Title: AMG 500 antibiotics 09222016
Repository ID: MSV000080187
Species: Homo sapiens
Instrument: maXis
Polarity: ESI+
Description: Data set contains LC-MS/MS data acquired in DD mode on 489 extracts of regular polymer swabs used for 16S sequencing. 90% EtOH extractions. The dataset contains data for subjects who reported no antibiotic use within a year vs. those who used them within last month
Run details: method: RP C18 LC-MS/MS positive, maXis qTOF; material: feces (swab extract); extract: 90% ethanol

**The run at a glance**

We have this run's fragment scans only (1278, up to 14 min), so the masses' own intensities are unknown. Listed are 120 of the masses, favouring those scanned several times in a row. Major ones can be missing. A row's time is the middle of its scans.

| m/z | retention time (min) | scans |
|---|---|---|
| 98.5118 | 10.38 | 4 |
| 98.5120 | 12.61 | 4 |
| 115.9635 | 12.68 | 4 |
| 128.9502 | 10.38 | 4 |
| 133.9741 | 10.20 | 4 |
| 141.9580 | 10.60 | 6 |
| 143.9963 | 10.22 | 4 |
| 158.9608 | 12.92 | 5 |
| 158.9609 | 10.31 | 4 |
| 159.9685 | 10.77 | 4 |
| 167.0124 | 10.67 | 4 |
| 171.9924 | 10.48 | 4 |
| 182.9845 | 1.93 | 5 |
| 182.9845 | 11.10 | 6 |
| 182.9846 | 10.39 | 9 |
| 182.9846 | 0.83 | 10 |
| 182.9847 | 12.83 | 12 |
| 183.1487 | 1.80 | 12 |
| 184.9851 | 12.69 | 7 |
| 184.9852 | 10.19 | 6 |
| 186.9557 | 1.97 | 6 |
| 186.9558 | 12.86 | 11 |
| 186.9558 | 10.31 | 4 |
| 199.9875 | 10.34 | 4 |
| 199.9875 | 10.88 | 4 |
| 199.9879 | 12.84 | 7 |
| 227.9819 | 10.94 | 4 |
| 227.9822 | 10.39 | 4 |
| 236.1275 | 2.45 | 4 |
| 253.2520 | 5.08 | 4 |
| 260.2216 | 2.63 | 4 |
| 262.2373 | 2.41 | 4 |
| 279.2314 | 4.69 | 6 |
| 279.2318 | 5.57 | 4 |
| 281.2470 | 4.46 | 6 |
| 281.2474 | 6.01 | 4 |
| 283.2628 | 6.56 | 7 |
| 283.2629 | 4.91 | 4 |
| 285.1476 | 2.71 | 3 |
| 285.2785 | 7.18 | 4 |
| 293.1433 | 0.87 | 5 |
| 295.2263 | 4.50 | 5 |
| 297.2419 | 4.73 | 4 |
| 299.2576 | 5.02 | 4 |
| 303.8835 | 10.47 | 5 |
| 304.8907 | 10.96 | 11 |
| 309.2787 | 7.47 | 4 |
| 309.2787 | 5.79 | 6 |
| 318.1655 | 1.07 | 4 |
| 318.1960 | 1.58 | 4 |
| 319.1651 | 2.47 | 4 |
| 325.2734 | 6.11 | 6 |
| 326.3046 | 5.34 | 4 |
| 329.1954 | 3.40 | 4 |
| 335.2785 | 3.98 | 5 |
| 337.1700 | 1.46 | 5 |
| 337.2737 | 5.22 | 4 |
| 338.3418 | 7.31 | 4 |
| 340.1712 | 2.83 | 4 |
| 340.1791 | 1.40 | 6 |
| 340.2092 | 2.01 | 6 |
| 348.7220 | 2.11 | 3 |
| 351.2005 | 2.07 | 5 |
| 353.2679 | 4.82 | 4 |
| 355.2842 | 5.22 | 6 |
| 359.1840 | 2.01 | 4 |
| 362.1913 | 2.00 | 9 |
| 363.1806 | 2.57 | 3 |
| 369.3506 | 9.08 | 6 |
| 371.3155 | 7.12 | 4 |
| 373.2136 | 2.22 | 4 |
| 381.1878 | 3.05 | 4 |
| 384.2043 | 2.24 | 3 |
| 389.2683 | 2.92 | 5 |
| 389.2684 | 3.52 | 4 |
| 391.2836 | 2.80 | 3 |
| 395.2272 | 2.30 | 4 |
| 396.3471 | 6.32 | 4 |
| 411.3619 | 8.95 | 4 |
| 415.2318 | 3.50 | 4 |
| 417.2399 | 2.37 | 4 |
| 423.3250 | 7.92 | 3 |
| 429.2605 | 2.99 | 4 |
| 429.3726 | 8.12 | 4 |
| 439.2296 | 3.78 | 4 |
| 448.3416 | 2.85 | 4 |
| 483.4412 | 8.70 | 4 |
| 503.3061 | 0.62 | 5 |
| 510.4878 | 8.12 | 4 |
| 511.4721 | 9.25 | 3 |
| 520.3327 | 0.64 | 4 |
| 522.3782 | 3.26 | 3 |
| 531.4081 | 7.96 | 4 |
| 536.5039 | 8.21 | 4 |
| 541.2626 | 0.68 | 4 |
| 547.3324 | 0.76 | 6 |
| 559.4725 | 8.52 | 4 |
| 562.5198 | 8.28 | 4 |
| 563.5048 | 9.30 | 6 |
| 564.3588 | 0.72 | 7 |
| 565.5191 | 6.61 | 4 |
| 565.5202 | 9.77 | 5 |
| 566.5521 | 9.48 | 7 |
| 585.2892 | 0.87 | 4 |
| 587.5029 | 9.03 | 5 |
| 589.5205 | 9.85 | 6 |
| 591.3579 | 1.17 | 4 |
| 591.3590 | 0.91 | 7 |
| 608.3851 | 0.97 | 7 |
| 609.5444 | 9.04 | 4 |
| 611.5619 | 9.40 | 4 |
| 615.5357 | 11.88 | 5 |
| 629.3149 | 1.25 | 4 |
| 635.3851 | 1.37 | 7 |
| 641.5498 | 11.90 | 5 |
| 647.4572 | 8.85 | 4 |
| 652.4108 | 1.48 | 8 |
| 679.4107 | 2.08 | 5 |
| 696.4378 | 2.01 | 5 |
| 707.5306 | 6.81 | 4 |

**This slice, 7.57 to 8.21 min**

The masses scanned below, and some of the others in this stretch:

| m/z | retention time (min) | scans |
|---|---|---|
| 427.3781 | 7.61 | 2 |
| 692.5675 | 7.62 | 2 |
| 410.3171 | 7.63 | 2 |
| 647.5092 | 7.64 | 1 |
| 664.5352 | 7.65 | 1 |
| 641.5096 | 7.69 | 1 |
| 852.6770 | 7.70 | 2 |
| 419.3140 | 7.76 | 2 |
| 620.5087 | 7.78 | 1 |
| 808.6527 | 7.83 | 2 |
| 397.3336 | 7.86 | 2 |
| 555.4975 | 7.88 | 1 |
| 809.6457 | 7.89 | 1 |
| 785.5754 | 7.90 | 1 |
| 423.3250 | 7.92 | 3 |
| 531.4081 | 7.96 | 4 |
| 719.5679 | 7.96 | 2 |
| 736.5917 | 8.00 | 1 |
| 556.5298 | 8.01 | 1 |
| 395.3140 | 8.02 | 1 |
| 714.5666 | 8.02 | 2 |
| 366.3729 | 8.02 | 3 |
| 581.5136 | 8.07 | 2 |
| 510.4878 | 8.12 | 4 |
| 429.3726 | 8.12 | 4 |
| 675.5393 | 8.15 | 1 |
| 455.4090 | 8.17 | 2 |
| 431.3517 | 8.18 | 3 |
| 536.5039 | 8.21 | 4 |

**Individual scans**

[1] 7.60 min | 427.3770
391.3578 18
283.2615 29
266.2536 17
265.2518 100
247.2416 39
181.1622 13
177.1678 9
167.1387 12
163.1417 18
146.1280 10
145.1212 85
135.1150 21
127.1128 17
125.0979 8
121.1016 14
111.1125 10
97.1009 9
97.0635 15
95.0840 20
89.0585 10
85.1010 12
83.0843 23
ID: By mass alone: 146.1280 C6H16N3O+, 97.1009 C7H13+, 85.1010 C6H13+. Ranked ion formulas (unconfirmed): C26H51O4+ 0.15.

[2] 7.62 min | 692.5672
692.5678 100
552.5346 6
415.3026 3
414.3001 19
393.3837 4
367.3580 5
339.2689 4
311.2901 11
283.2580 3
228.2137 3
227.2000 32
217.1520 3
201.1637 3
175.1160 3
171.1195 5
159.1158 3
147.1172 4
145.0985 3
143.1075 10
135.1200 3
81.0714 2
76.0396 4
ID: By mass alone: 159.1158 C12H15+, 76.0396 C2H6NO2+.

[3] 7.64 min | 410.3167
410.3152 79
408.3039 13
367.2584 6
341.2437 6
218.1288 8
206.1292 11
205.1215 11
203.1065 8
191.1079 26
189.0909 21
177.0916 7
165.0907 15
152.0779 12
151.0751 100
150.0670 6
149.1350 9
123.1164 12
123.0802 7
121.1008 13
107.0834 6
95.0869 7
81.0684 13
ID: By mass alone: 123.1164 C9H15+, 123.0802 C8H11O+, 121.1008 C9H13+.

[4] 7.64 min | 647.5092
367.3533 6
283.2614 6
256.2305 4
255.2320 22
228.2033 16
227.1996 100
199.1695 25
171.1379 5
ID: Ion formula probably C36H71O9+. Another ion of the same compound would help confirm this.
Peaks:
m/z 283.2614 C18H35O2+
m/z 255.2320 C16H31O2+
m/z 227.1996 C14H27O2+
m/z 199.1695 C12H23O2+
m/z 171.1379 C10H19O2+

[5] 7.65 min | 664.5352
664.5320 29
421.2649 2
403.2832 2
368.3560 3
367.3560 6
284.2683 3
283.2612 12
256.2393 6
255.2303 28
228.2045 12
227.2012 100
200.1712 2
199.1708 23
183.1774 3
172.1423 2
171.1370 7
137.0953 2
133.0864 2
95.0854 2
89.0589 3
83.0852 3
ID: Composition C36H74NO9+; not identified further. This scan alone may not settle the call.

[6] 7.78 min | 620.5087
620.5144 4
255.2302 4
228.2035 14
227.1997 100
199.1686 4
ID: Tentatively CCCCCCCCCCCC(=O)OCCOCCOCCOCCOCCOC(=O)CCCCCCCCCCC or a related isomer (C34H66O8, [M+NH4]+). Likely class: Fatty Acyls.
Peaks:
m/z 620.5144 C34H70NO8+ precursor
m/z 255.2302 C16H31O2+
m/z 227.1997 C14H27O2+

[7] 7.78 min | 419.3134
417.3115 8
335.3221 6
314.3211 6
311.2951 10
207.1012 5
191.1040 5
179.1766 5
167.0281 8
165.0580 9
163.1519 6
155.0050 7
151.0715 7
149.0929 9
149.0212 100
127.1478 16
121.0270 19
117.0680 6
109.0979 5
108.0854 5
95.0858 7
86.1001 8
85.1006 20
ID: Ion formula probably C26H43O4+. Some main peaks are unassigned, so the spectrum may be mixed.

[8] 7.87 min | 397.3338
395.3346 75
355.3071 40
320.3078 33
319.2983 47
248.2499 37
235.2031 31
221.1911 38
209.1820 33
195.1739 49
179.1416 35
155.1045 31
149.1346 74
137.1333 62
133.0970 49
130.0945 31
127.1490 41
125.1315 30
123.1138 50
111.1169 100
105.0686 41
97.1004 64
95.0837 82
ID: By mass alone: 133.0970 C5H13N2O2+, 125.1315 C9H17+, 111.1169 C8H15+, 97.1004 C7H13+.

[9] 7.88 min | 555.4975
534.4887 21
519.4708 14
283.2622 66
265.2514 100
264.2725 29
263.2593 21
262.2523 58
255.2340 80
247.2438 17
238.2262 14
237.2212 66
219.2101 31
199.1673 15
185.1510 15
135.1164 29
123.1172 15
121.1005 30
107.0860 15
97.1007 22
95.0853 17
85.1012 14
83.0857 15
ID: C34H67O5+; most likely C34H66O5 as [M+H]+. No structure assigned. Likely class: Fatty Acyls. This scan alone may not settle the call.
Peaks:
m/z 283.2622 C18H35O2+
m/z 265.2514 C18H33O+
m/z 237.2212 C16H29O+
m/z 219.2101 C16H27+
m/z 135.1164 C10H15+
m/z 123.1172 C9H15+
m/z 121.1005 C9H13+
m/z 107.0860 C8H11+
m/z 97.1007 C7H13+
m/z 95.0853 C7H11+
m/z 85.1012 C6H13+
m/z 83.0857 C6H11+

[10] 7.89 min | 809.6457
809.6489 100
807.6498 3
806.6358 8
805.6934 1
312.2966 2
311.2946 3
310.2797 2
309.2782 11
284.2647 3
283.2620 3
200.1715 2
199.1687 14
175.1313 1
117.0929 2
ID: Tentatively CCCCCCCCCCCCCCCCCC(=O)OCCOCCOCCOCCOCCOCCOC(=O)CCCCCCCCCCCCCCC or a related isomer (C46H90O9, [M+Na]+). Another ion of the same compound would help confirm this.
Peaks:
m/z 809.6489 C46H90NaO9+ precursor
m/z 311.2946 C20H39O2+
m/z 309.2782 C20H37O2+
m/z 283.2620 C18H35O2+
m/z 199.1687 C12H23O2+
m/z 175.1313 C9H19O3+

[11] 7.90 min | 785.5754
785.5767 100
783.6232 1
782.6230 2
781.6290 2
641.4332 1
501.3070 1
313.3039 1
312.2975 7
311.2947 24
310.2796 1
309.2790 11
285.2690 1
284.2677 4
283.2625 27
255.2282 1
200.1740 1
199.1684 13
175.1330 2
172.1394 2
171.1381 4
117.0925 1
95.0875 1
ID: C42H82NaO11+; most likely C42H82O11 as [M+Na]+. No structure assigned. Another ion of the same compound would help confirm this.
Peaks:
m/z 785.5767 C42H82NaO11+ precursor
m/z 311.2947 C20H39O2+
m/z 309.2790 C20H37O2+
m/z 283.2625 C18H35O2+
m/z 199.1684 C12H23O2+
m/z 175.1330 C9H19O3+
m/z 171.1381 C10H19O2+

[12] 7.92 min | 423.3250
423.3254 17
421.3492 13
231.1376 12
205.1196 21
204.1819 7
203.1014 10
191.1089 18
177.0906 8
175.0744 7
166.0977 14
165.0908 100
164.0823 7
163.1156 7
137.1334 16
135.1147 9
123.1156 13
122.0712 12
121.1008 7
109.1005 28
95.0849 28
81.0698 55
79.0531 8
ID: Composition C29H43O2+; not identified further.
Peaks:
m/z 423.3254 C29H43O2+ precursor
m/z 231.1376 C15H19O2+ (C14H24 lost)
m/z 177.0906 C11H13O2+
m/z 175.0744 C11H11O2+
m/z 166.0977 C10H14O2+•
m/z 165.0908 C10H13O2+
m/z 123.1156 C9H15+
m/z 122.0712 C8H10O+•
m/z 121.1008 C9H13+
m/z 109.1005 C8H13+
m/z 95.0849 C7H11+
m/z 81.0698 C6H9+
m/z 79.0531 C6H7+

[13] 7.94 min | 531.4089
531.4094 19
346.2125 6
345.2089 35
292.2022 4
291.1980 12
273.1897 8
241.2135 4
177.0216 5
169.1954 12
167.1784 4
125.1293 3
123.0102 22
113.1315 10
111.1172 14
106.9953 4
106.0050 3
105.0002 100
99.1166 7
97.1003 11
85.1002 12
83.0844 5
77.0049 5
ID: [M+H]+ of C30H58O5S; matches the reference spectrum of CCCCCCCCCCCCOC(=O)CCSCCC(=O)OCCCCCCC(O)CCCCC. The spectrum does not place double bonds or branches.
Peaks:
m/z 531.4094 C30H59O5S+ precursor
m/z 345.2089 C18H33O4S+ (C12H26O lost)
m/z 291.1980 C15H31O3S+
m/z 177.0216 C6H9O4S+
m/z 169.1954 C12H25+
m/z 167.1784 C12H23+
m/z 123.0102 C3H7O3S+
m/z 113.1315 C8H17+
m/z 111.1172 C8H15+
m/z 105.0002 C3H5O2S+
m/z 99.1166 C7H15+
m/z 97.1003 C7H13+
m/z 85.1002 C6H13+
m/z 83.0844 C6H11+
m/z 77.0049 C2H5OS+

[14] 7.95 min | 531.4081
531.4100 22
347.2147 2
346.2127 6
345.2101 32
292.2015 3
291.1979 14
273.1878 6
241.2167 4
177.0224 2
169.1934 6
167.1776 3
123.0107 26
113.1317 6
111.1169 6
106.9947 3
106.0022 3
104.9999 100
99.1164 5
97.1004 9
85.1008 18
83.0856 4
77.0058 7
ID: C30H58O5S, [M+H]+, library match (level 2). SMILES CCCCCCCCCCCCOC(=O)CCSCCC(=O)OCCCCCCC(O)CCCCC Branching and double-bond position are not determined by this spectrum. Belongs to Organic acids and derivatives / Carboxylic acids and derivatives.
Peaks:
m/z 531.4100 C30H59O5S+ precursor
m/z 291.1979 C15H31O3S+
m/z 273.1878 C15H29O2S+
m/z 123.0107 C3H7O3S+
m/z 113.1317 C8H17+
m/z 111.1169 C8H15+
m/z 104.9999 C3H5O2S+
m/z 99.1164 C7H15+
m/z 97.1004 C7H13+
m/z 85.1008 C6H13+
m/z 83.0856 C6H11+
m/z 77.0058 C2H5OS+

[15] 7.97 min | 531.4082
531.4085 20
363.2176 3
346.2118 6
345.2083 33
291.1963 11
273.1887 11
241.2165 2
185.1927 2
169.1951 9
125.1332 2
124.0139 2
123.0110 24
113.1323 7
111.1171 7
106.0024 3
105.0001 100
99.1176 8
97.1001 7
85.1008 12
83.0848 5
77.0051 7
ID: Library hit: C(C)CCCCCCCCCCOC(=O)CCSCCC(=O)OCCCCCCC(O)CCCCC; C30H58O5S; [M+H]+. Chain isomers are possible. Belongs to Carboxylic acids and derivatives.
Peaks:
m/z 531.4085 C30H59O5S+ precursor
m/z 363.2176 C18H35O5S+ (C12H24 lost)
m/z 345.2083 C18H33O4S+ (C12H26O lost)
m/z 241.2165 C15H29O2+
m/z 169.1951 C12H25+
m/z 123.0110 C3H7O3S+
m/z 113.1323 C8H17+
m/z 111.1171 C8H15+
m/z 105.0001 C3H5O2S+
m/z 97.1001 C7H13+
m/z 85.1008 C6H13+
m/z 83.0848 C6H11+
m/z 77.0051 C2H5OS+

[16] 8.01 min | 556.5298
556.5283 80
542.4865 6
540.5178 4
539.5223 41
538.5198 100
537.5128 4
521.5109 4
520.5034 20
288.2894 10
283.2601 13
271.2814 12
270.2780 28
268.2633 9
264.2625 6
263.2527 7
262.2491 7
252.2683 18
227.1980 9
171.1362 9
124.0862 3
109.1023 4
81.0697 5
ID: A weak lead: Cer 34:0;O3, C34H69NO4, [M+H]+. This scan alone may not settle the call.
Peaks:
m/z 556.5283 C34H70NO4+ precursor
m/z 538.5198 C34H68NO3+ (H2O lost)
m/z 288.2894 C17H38NO2+
m/z 270.2780 C17H36NO+
m/z 268.2633 C17H34NO+
m/z 252.2683 C17H34N+
m/z 81.0697 C6H9+

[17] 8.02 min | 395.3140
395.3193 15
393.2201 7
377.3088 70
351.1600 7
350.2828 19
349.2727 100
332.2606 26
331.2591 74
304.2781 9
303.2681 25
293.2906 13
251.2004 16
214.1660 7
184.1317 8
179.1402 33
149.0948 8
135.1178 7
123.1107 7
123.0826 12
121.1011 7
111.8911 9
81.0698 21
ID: Neutral losses: C2H6O to 349.2727. By mass alone: 121.1011 C9H13+, 81.0698 C6H9+.

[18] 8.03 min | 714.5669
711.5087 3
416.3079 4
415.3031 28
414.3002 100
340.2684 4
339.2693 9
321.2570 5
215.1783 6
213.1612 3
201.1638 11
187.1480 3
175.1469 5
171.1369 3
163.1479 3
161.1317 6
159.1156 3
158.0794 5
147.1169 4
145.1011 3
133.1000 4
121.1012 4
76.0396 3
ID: C44H76NO6+; most likely C44H75NO6 as [M+H]+. No structure assigned. Likely class: Steroids and steroid derivatives.
Candidates for C44H75NO6 [M+H]+, with the chance of each:
10% CCCCCCCCC=CCCCCCCCC(=O)OC1CCC2(C)C(CCC3C2CC(O)C2(C)C(C(C)CCC(=O)NCC(=O)O)CCC32)C1 (in silico)
3% CCCCCCCCC=CCCCCCCCC(=O)OC1CC2C(CCC3CC(O)CCC32C)C2CCC(C(C)CCC(=O)NCC(=O)O)C12C (in silico)
87% other
Peaks:
m/z 414.3002 C26H40NO3+
m/z 321.2570 C24H33+
m/z 215.1783 C16H23+
m/z 201.1638 C15H21+
m/z 175.1469 C13H19+
m/z 161.1317 C12H17+
m/z 147.1169 C11H15+

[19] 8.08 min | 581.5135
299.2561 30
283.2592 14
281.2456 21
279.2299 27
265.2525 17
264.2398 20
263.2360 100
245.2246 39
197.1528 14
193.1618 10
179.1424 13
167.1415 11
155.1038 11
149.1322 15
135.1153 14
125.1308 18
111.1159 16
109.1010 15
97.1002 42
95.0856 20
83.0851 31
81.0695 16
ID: Ion formula probably C36H69O5+.
Candidates for C36H68O5 [M+H]+, with the chance of each:
16% 12-(12-hydroxyoctadecanoyloxy)octadec-9-enoic acid, CCCCCCC(O)CCCCCCCCCCC(=O)OC(CC=CCCCCCCCC(=O)O)CCCCCC
7% [(Z,12R)-12-hydroxyoctadec-9-enoyl] 12-hydroxyoctadecanoate, CCCCCCC(O)CC=CCCCCCCCC(=O)OC(=O)CCCCCCCCCCC(O)CCCCCC
77% other
Peaks:
m/z 299.2561 C18H35O3+
m/z 281.2456 C18H33O2+
m/z 279.2299 C18H31O2+
m/z 265.2525 C18H33O+
m/z 263.2360 C18H31O+
m/z 245.2246 C18H29+
m/z 197.1528 C12H21O2+
m/z 179.1424 C12H19O+
m/z 167.1415 C11H19O+
m/z 149.1322 C11H17+
m/z 111.1159 C8H15+
m/z 109.1010 C8H13+
m/z 97.1002 C7H13+
m/z 95.0856 C7H11+
m/z 83.0851 C6H11+
m/z 81.0695 C6H9+

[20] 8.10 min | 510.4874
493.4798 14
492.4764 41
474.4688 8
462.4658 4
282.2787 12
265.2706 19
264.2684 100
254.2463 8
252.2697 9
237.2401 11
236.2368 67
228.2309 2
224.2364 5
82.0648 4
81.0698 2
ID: [M+H]+ of Cer 32:1;O2, C32H63NO3 (rule-based lipid annotation).
Peaks:
m/z 492.4764 C32H62NO2+ (H2O lost)
m/z 462.4658 C31H60NO+ (CH4O2 lost)
m/z 282.2787 C18H36NO+
m/z 264.2684 C18H34N+
m/z 254.2463 C16H32NO+
m/z 236.2368 C16H30N+
m/z 224.2364 C15H30N+
m/z 82.0648 C5H8N+

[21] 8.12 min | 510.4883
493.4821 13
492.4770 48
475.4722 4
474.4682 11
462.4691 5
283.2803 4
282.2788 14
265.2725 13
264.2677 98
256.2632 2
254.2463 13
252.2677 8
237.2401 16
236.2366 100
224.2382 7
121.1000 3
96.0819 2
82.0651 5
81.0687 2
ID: ceramide; Cer 32:1;O2; C32H63NO3; [M+H]+. Only the total of carbons and double bonds is known.
Peaks:
m/z 492.4770 C32H62NO2+ (H2O lost)
m/z 282.2788 C18H36NO+
m/z 264.2677 C18H34N+
m/z 254.2463 C16H32NO+
m/z 252.2677 C17H34N+
m/z 236.2366 C16H30N+
m/z 82.0651 C5H8N+

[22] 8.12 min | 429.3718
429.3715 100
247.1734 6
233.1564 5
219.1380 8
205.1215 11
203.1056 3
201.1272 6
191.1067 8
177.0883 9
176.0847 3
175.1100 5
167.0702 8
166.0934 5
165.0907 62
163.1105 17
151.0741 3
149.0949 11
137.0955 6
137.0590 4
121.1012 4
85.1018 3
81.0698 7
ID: Composition C29H49O2+; not identified further. Likely class: Prenol lipids.
Candidates for C29H48O2 [M+H]+, with the chance of each:
26% Cc1c(C)c2c(c(C)c1O)CCC(C)(C=CCC(C)CCCC(C)CCCC(C)C)O2
74% other
Peaks:
m/z 429.3715 C29H49O2+ precursor
m/z 219.1380 C14H19O2+
m/z 205.1215 C13H17O2+
m/z 203.1056 C13H15O2+
m/z 201.1272 C14H17O+
m/z 191.1067 C12H15O2+
m/z 165.0907 C10H13O2+
m/z 163.1105 C11H15O+
m/z 151.0741 C9H11O2+
m/z 149.0949 C10H13O+
m/z 137.0955 C9H13O+
m/z 137.0590 C8H9O2+
m/z 121.1012 C9H13+
m/z 85.1018 C6H13+
m/z 81.0698 C6H9+

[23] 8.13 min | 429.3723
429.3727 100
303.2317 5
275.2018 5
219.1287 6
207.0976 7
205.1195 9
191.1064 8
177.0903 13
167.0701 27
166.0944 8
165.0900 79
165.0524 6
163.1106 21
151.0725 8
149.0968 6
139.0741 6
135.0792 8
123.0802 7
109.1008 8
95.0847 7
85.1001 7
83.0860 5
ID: Composition C29H49O2+; not identified further.
Peaks:
m/z 429.3727 C29H49O2+ precursor
m/z 303.2317 C20H31O2+ (C9H18 lost)
m/z 191.1064 C12H15O2+
m/z 177.0903 C11H13O2+
m/z 165.0900 C10H13O2+
m/z 163.1106 C11H15O+
m/z 139.0741 C8H11O2+
m/z 135.0792 C9H11O+
m/z 123.0802 C8H11O+
m/z 109.1008 C8H13+
m/z 95.0847 C7H11+
m/z 85.1001 C6H13+
m/z 83.0860 C6H11+

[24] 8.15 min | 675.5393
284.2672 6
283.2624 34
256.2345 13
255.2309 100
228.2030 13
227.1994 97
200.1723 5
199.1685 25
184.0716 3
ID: Ion formula probably C38H75O9+. Another ion of the same compound would help confirm this.
Peaks:
m/z 283.2624 C18H35O2+
m/z 255.2309 C16H31O2+
m/z 227.1994 C14H27O2+
m/z 199.1685 C12H23O2+

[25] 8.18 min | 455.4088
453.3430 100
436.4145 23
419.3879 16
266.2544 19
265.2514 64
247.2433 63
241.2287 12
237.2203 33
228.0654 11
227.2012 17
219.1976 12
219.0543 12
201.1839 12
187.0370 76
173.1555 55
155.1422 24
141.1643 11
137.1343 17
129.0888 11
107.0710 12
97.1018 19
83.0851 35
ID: Ion formula probably C28H55O4+. Some main peaks are unassigned, so the spectrum may be mixed.

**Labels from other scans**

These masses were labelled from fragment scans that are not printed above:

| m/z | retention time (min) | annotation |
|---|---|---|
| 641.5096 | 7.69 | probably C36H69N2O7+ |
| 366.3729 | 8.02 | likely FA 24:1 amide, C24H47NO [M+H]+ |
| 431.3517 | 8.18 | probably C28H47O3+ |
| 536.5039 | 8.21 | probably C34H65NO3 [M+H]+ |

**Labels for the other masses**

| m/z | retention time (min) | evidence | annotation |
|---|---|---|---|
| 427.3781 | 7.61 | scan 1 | unknown |
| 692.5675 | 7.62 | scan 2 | unknown |
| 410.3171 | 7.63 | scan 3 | unknown |
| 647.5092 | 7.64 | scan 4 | tentatively C36H71O9+ |
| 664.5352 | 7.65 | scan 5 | probably C36H74NO9+ |
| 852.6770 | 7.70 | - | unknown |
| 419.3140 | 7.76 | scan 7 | tentatively C26H43O4+ (the spectrum may be mixed) |
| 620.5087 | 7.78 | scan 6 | tentatively CCCCCCCCCCCC(=O)OCCOCCOCCOCCOCCOC(=O)CCCCCCCCCCC or an isomer, C34H66O8 [M+NH4]+, usually a lab contaminant |
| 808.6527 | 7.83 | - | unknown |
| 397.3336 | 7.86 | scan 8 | unknown |
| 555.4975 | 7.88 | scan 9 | probably C34H66O5 [M+H]+ |
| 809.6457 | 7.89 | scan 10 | tentatively CCCCCCCCCCCCCCCCCC(=O)OCCOCCOCCOCCOCCOCCOC(=O)CCCCCCCCCCCCCCC or an isomer, C46H90O9 [M+Na]+, usually a lab contaminant |
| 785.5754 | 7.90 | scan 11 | probably C42H82O11 [M+Na]+ |
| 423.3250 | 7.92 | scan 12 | C29H43O2+ |
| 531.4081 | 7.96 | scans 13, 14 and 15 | putatively CCCCCCCCCCCCOC(=O)CCSCCC(=O)OCCCCCCC(O)CCCCC or an isomer, C30H58O5S [M+H]+, usually a lab contaminant |
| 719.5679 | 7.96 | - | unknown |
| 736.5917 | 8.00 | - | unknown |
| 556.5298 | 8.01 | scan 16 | tentatively Cer 34:0;O3, C34H69NO4 [M+H]+ |
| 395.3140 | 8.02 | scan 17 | unknown |
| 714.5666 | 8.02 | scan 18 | probably C44H75NO6 [M+H]+ |
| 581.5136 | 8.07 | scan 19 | tentatively C36H69O5+ |
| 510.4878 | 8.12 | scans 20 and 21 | Cer 32:1;O2, C32H63NO3 [M+H]+ |
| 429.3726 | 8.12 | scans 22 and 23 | C29H49O2+ |
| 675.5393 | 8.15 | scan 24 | tentatively C38H75O9+ |
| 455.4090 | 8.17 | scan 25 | tentatively C28H55O4+ (the spectrum may be mixed) |